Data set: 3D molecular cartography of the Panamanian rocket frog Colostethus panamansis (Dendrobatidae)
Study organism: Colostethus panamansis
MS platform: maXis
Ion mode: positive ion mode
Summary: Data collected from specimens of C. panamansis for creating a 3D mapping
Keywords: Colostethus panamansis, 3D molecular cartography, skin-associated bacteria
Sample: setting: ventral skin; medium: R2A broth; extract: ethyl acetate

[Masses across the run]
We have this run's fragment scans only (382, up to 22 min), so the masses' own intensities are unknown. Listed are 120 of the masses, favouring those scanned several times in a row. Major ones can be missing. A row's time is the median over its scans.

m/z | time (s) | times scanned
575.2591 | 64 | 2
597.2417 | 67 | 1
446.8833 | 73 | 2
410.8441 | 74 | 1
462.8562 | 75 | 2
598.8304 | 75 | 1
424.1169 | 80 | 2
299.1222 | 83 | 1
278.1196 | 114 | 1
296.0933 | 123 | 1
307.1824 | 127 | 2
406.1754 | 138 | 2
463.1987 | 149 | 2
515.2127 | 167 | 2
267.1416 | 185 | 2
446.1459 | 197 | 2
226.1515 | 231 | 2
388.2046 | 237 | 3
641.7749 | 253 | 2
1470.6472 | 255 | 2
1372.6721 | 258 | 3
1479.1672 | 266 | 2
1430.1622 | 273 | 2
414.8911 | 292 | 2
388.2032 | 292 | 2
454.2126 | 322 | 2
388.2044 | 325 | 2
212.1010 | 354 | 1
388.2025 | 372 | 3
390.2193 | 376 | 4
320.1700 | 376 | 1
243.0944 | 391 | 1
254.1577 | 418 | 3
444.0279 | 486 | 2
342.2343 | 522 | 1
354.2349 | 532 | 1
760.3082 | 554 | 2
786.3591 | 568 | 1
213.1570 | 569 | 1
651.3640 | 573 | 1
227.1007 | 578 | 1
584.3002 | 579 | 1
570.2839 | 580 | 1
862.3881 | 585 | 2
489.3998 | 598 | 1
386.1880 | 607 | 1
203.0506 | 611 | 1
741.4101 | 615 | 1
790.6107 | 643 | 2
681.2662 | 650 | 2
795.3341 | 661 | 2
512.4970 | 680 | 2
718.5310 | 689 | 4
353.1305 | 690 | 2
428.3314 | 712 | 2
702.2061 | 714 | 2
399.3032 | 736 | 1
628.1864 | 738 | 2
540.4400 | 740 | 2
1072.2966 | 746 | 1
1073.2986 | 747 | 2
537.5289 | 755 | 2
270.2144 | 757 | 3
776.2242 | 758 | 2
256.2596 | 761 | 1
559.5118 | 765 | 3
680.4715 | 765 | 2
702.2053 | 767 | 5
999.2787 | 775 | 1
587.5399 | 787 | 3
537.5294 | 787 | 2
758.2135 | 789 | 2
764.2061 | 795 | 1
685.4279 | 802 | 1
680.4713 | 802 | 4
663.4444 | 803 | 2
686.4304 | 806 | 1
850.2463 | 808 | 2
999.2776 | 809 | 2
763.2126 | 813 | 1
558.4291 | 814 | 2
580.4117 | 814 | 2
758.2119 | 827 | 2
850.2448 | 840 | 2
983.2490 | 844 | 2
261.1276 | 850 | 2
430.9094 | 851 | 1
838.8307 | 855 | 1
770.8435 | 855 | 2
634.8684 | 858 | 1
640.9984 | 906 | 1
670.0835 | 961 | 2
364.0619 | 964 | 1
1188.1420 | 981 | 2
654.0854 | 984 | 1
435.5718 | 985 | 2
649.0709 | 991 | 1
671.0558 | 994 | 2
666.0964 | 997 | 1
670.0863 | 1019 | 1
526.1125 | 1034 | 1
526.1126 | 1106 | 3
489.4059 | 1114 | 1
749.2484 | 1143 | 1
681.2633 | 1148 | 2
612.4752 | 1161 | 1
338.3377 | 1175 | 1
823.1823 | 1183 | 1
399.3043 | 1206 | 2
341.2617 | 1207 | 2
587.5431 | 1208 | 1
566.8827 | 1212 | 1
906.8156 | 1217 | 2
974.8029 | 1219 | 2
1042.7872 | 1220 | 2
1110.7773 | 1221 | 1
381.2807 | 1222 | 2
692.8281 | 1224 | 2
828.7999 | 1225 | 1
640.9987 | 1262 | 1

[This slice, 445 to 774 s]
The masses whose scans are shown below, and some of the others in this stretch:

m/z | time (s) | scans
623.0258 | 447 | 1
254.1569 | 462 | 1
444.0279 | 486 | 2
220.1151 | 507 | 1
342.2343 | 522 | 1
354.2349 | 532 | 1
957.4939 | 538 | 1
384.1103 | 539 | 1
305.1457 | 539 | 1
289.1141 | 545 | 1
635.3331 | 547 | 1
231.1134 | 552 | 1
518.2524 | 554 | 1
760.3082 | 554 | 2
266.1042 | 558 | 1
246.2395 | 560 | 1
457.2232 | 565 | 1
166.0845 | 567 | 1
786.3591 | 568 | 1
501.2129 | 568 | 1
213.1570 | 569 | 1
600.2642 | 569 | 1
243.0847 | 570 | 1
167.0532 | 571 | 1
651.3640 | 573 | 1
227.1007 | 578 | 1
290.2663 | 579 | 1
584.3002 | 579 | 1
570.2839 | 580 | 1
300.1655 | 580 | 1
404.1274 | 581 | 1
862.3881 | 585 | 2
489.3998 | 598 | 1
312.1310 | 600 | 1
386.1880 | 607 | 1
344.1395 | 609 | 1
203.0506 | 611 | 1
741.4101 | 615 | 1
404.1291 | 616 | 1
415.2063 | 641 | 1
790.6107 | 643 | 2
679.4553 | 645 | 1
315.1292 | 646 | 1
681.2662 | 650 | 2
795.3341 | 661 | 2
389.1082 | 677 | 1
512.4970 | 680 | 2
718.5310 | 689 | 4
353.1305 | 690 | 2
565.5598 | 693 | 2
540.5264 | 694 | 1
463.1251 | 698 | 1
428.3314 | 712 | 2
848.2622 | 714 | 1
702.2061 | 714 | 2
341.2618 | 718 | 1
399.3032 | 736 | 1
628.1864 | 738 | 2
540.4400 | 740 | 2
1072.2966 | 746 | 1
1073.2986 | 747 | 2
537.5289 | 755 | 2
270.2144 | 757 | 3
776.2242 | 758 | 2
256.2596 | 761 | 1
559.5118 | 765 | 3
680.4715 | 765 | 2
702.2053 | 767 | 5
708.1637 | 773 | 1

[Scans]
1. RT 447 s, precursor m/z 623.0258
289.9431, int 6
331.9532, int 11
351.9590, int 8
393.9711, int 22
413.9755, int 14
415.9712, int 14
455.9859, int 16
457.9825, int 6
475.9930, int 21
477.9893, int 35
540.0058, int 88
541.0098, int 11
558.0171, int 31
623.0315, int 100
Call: Reads as inorganic or metal-containing ion. Estimated probability 0.80.

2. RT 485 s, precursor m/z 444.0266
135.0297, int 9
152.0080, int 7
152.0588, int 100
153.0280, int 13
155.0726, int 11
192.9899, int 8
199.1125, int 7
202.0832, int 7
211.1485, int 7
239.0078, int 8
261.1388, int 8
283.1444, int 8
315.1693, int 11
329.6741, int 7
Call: Likely Guanosine diphosphate, Nc1nc(=O)c2ncn(C3OC(COP(=O)(O)OP(=O)(O)O)C(O)C3O)c2[nH]1 (C10H15N5O11P2, [M+H]+). A better scan would help confirm this. Estimated probability 0.71.
Ranked candidates for C10H15N5O11P2 [M+H]+:
Guanosine diphosphate, Nc1nc(=O)c2ncn(C3OC(COP(=O)(O)OP(=O)(O)O)C(O)C3O)c2[nH]1, p=71%
Nc1nc2c(ncn2C2OC(COP(=O)(O)O)C(OP(=O)(O)O)C2O)c(=O)[nH]1, p=3%
not listed, p=26%

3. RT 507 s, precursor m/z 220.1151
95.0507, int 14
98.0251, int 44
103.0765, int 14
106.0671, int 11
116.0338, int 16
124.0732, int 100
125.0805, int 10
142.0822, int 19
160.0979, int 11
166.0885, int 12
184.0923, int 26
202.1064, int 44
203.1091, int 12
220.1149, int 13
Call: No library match. No formula scored well. Precursor loses 2 H2O to 184.0923. Low-mass fragments fit 116.0338 C4H6NO3+.

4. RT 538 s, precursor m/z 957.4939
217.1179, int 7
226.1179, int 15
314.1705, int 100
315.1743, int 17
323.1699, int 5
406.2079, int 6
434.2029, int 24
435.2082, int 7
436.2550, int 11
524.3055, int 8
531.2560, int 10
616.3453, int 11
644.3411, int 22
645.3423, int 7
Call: C45H69N10O13+; most likely C45H68N10O13 as [M+H]+. No structure assigned. Estimated probability 0.74.

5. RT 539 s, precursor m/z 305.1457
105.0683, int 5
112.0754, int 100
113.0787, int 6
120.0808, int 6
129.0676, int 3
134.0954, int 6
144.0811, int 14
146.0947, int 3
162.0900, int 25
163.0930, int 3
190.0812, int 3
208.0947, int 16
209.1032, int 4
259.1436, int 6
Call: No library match. Formula candidates: C11H21N4O6+ 0.15.

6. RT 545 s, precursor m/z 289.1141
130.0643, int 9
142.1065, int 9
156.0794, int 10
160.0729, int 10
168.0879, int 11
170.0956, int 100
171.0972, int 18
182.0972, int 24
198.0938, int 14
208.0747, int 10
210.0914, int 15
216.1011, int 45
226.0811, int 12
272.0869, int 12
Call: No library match. No formula scored well. Precursor loses NH3 to 272.0869, C5H7NO3 to 160.0729.

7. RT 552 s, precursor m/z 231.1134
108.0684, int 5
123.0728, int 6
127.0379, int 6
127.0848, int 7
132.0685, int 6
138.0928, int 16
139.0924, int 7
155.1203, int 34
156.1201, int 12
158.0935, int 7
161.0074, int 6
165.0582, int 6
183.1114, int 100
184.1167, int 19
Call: Tentatively 3-(2-methylsulfanylethyl)-6-propan-2-ylpiperazine-2,5-dione, CSCCC1NC(=O)C(C(C)C)NC1=O or a related isomer (C10H18N2O2S, [M+H]+). A better scan would help confirm this. Estimated probability 0.64.
Fragment ions:
127.0848 = C6H11N2O+ (loss of C4H8OS)
138.0928 = C8H12NO+ (loss of C2H7NOS)
183.1114 = C9H15N2O2+ (loss of CH4S)

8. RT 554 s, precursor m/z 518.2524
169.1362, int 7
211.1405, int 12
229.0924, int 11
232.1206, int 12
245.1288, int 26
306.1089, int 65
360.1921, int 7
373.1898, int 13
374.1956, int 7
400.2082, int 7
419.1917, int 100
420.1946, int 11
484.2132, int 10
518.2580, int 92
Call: Ion formula probably C23H37N5NaO7+. A better scan would help confirm this. Estimated probability 0.53.

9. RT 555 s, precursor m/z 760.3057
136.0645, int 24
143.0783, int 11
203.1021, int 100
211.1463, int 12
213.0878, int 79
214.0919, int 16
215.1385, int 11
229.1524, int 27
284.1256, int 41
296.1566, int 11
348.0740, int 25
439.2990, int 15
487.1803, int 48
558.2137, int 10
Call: C34H46N7O13+; most likely C34H45N7O13 as [M+H]+. No structure assigned. A better scan would help confirm this. Estimated probability 0.75.
Ranked candidates for C34H45N7O13 [M+H]+:
CC(NC(=O)C(CC(=O)O)NC(=O)C1CCCN1C(=O)C(Cc1ccc(O)cc1)NC(=O)C1CCC(=O)N1)C(=O)N1CCCC1C(=O)NC(CO)C(=O)O (in silico), p=13%
not listed, p=87%
Fragment ions:
215.1385 = C10H19N2O3+
229.1524 = C11H21N2O3+
296.1566 = C9H22N5O6+

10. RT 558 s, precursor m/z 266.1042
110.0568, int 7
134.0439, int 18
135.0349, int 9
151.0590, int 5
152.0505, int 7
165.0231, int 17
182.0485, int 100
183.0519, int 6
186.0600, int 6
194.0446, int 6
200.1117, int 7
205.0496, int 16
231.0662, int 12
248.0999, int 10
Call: Ion formula probably C11H16N5OS+. A better scan would help confirm this. Estimated probability 0.67.
Ranked candidates for C11H15N5OS [M+H]+:
CSc1nc(NCC=C(C)CO)c2[nH]cnc2n1, p=45%
not listed, p=55%
Fragment ions:
165.0231 = C6H5N4S+ (loss of C5H11NO)
182.0485 = C6H8N5S+ (loss of C5H8O)

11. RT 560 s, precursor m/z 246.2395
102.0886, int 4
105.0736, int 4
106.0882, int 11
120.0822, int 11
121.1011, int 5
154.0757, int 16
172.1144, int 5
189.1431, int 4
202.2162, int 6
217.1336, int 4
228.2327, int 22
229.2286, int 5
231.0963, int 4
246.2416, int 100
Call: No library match. No formula scored well.

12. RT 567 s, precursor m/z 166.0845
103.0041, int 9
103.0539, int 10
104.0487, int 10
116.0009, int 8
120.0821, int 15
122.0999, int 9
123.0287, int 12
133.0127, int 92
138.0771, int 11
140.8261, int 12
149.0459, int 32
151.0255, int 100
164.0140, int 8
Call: Ion formula probably C9H12NO2+. A better scan would help confirm this. Some main peaks are unassigned, so the spectrum may be mixed.

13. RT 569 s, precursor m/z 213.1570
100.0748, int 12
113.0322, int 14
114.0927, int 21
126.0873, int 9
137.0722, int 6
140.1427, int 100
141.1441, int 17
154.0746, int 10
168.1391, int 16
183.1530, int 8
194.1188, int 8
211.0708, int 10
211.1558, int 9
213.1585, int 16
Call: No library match. No formula scored well. Low-mass fragments fit 140.1427 C9H18N+.

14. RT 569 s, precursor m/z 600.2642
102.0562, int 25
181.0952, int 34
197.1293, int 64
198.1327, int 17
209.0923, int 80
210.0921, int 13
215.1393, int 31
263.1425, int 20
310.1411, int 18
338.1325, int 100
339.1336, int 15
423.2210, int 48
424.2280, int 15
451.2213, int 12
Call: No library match. No formula scored well. Precursor loses C6H8O6 to 424.2280. Low-mass fragments fit 102.0562 C4H8NO2+.

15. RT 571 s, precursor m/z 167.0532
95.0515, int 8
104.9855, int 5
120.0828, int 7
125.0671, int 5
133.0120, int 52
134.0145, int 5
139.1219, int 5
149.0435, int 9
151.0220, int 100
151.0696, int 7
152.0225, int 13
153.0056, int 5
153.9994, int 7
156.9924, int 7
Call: Ion formula probably C5H11O6+. A better scan would help confirm this. Estimated probability 0.73.
Fragment ions:
133.0120 = C4H5O5+
149.0435 = C5H9O5+ (loss of H2O)
151.0220 = C4H7O6+ (loss of CH4)

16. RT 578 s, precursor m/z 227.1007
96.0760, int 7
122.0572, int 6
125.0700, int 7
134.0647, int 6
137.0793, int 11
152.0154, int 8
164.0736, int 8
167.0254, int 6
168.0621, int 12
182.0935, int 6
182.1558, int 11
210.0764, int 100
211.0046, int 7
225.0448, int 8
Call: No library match. Formula candidates: C10H15N2O4+ 0.50.

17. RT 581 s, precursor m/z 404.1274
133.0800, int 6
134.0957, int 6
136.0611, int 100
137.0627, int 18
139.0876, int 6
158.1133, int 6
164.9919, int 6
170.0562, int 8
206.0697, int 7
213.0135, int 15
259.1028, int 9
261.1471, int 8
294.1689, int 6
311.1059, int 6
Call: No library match. Formula candidates: C19H22N3O5S+ 0.51. The first would be C19H21N3O5S as [M+H]+. Under C19H22N3O5S+: fragment formulas: 261.1471 C16H21O3+, 206.0697 C13H8N3+, 170.0562 C6H8N3O3+, 139.0876 C7H11N2O+, 136.0611 C4H10NO4+, 134.0957 C9H12N+, 133.0800 C5H13N2S+.

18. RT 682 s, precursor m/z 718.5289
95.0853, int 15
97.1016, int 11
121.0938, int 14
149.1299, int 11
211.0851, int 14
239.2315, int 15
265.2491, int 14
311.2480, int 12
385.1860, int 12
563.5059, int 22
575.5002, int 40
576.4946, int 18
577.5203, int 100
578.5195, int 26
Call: Likely the lipid PE 34:2 (C39H74NO8P, [M+H]+). What was isolated is the M+2 isotope of that ion. Estimated probability 0.75.

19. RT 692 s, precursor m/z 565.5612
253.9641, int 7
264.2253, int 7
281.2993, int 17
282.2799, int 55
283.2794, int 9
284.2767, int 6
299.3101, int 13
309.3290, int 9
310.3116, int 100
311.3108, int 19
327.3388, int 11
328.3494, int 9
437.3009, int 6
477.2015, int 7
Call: Tentatively N-[2-(hexadecanoylamino)ethyl]octadecanamide, CCCCCCCCCCCCCCCCCC(=O)NCCNC(=O)CCCCCCCCCCCCCCC or a related isomer (C36H72N2O2, [M+H]+). A better scan would help confirm this. Estimated probability 0.67.
Fragment ions:
282.2799 = C18H36NO+
309.3290 = C20H41N2+
310.3116 = C20H40NO+
327.3388 = C20H43N2O+

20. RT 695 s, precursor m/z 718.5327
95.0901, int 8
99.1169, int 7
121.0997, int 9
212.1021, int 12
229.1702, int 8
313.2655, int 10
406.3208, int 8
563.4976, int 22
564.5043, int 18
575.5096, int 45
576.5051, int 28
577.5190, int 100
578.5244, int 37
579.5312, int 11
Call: C39H77NO8P+; most likely C39H76NO8P as [M+H]+. No structure assigned. Estimated probability 0.76. Class: Glycerophospholipids.
Fragment ions:
99.1169 = C7H15+
121.0997 = C9H13+
577.5190 = C37H69O4+ (loss of C2H8NO4P)

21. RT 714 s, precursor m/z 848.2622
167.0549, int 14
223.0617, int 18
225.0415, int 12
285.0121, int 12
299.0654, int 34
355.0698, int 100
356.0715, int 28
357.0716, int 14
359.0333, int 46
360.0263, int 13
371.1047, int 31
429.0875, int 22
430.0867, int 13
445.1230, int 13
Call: Reads as siloxane background ion. Estimated probability 0.95.

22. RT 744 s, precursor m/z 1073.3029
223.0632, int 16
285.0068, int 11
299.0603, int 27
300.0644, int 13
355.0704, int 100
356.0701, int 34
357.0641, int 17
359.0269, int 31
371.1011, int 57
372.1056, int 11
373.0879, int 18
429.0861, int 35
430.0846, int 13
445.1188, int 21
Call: Reads as siloxane background ion. Estimated probability 0.95.

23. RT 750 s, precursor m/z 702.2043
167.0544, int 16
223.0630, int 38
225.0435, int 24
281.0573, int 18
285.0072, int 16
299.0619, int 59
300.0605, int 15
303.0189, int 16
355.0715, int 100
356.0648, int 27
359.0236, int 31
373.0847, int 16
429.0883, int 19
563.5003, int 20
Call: Reads as siloxane background ion. A better scan would help confirm this. Estimated probability 0.88.

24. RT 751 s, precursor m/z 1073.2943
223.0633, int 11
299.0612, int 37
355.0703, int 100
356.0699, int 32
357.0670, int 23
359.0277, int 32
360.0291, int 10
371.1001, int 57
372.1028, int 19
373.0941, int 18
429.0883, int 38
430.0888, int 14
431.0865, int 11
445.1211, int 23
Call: Reads as siloxane background ion. Estimated probability 0.95.

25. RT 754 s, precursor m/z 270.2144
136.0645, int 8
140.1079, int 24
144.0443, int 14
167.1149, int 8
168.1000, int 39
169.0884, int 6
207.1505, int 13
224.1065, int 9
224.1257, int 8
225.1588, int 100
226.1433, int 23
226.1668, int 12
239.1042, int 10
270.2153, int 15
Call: Ion formula probably C14H28N3O2+. Estimated probability 0.68.
Fragment ions:
140.1079 = C8H14NO+ (loss of C6H14N2O)
168.1000 = C9H14NO2+ (loss of C5H14N2)
207.1505 = C12H19N2O+
225.1588 = C12H21N2O2+ (loss of C2H7N)
270.2153 = C14H28N3O2+ precursor

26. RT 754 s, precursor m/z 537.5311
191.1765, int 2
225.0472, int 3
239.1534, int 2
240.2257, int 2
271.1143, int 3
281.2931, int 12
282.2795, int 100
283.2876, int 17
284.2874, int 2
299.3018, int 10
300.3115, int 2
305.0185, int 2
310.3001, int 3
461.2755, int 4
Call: Tentatively N-[2-(hexadecanoylamino)ethyl]hexadecanamide, CCCCCCCCCCCCCCCC(=O)NCCNC(=O)CCCCCCCCCCCCCCC or a related isomer (C34H68N2O2, [M+H]+). Estimated probability 0.64. Class: Fatty Acyls.
Fragment ions:
281.2931 = C18H37N2+
282.2795 = C18H36NO+

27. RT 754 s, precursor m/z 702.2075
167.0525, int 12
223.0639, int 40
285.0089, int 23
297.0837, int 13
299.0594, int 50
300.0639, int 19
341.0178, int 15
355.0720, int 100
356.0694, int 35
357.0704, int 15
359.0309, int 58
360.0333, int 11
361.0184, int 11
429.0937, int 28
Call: Reads as siloxane background ion. Estimated probability 0.95.

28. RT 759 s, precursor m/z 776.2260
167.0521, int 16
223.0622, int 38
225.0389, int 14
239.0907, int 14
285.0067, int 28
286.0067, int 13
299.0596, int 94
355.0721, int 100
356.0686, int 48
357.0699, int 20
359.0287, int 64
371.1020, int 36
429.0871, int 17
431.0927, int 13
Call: Reads as siloxane background ion. Estimated probability 0.95.

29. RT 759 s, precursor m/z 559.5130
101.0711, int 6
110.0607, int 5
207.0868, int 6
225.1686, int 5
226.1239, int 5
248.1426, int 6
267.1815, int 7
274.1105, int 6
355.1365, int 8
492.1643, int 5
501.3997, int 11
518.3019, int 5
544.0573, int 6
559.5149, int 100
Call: Ion formula probably C34H68N2NaO2+. This ion alone may not settle the call.

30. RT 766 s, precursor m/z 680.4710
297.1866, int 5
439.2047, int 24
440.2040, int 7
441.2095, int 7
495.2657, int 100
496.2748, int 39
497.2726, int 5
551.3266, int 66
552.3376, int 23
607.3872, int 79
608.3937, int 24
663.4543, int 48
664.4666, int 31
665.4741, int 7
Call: Likely Tris(2,4-di-tert-butylphenyl)phosphate, CC(C)(C)c1ccc(OP(=O)(Oc2ccc(C(C)(C)C)cc2C(C)(C)C)Oc2ccc(C(C)(C)C)cc2C(C)(C)C)c(C(C)(C)C)c1 (C42H63O4P, [M+NH4]+). Estimated probability 0.71.
Ranked candidates for C42H63O4P [M+NH4]+:
Tris(2,4-di-tert-butylphenyl)phosphate, CC(C)(C)c1ccc(OP(=O)(Oc2ccc(C(C)(C)C)cc2C(C)(C)C)Oc2ccc(C(C)(C)C)cc2C(C)(C)C)c(C(C)(C)C)c1, p=71%
not listed, p=29%
Fragment ions:
439.2047 = C26H32O4P+
495.2657 = C30H40O4P+ (loss of C12H27N)
551.3266 = C34H48O4P+ (loss of C8H19N)
607.3872 = C38H56O4P+ (loss of C4H11N)
663.4543 = C42H64O4P+ (loss of NH3)

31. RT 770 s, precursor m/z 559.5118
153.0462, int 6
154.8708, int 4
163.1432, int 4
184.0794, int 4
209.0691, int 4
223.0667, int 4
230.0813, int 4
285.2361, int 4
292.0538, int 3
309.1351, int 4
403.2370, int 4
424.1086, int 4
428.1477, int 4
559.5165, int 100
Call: Ion formula probably C34H68N2NaO2+. This ion alone may not settle the call.

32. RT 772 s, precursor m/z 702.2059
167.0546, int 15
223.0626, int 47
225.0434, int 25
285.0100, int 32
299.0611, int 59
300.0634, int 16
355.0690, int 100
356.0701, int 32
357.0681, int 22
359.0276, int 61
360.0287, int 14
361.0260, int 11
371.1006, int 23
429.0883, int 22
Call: Reads as siloxane background ion. Estimated probability 0.95.

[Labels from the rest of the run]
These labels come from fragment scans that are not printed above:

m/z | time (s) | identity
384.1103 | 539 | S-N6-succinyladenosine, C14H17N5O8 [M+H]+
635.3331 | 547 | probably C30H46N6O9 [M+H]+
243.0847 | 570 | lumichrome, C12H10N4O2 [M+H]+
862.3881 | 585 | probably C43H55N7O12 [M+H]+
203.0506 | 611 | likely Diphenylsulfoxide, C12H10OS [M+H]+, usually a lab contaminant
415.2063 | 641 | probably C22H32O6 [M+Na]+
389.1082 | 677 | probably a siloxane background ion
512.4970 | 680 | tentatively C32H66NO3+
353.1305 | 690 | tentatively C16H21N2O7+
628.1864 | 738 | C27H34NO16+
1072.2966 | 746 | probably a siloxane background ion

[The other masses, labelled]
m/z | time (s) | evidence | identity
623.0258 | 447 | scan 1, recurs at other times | probably an inorganic or metal-containing ion (perhaps background, or a peak's tail)
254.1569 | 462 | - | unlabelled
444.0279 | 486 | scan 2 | likely Guanosine diphosphate, C10H15N5O11P2 [M+H]+
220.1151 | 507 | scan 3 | unlabelled
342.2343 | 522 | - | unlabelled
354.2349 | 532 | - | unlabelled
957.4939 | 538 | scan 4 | probably C45H68N10O13 [M+H]+
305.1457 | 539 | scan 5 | unlabelled
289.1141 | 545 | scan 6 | unlabelled
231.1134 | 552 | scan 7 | tentatively 3-(2-methylsulfanylethyl)-6-propan-2-ylpiperazine-2,5-dione or an isomer, C10H18N2O2S [M+H]+
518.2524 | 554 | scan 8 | tentatively C23H37N5NaO7+
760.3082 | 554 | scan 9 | probably C34H45N7O13 [M+H]+
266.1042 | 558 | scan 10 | tentatively C11H16N5OS+
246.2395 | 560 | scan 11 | unlabelled
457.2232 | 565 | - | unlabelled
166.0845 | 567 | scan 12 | tentatively C9H12NO2+ (the spectrum may be mixed)
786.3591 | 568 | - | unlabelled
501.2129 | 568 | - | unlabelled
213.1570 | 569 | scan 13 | unlabelled
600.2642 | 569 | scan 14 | unlabelled
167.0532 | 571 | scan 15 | tentatively C5H11O6+
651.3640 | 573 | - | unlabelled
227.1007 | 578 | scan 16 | unlabelled
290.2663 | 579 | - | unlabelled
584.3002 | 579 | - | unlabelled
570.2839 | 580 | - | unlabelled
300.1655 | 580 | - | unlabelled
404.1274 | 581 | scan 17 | unlabelled
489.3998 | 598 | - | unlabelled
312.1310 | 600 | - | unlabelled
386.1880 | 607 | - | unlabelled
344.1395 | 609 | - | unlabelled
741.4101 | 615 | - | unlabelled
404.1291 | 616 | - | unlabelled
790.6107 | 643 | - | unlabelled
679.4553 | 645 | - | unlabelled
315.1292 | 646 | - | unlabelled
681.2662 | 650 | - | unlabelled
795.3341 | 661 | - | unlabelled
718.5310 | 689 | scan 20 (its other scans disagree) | probably C39H76NO8P [M+H]+
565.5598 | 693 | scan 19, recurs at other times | tentatively N-[2-(hexadecanoylamino)ethyl]octadecanamide or an isomer, C36H72N2O2 [M+H]+, usually a lab contaminant (perhaps background, or a peak's tail)
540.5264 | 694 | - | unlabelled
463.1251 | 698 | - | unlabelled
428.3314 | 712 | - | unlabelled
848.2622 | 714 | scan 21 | probably a siloxane background ion
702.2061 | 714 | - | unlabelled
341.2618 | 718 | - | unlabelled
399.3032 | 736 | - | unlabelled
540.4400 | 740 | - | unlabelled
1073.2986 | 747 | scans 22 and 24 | probably a siloxane background ion
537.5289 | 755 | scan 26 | tentatively N-[2-(hexadecanoylamino)ethyl]hexadecanamide or an isomer, C34H68N2O2 [M+H]+, usually a lab contaminant
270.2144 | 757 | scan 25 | tentatively C14H28N3O2+
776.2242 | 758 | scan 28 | probably a siloxane background ion
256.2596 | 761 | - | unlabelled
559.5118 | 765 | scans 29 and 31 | tentatively C34H68N2NaO2+
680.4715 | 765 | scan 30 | likely Tris(2,4-di-tert-butylphenyl)phosphate, C42H63O4P [M+NH4]+, usually a lab contaminant
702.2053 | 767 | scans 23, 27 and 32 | probably a siloxane background ion
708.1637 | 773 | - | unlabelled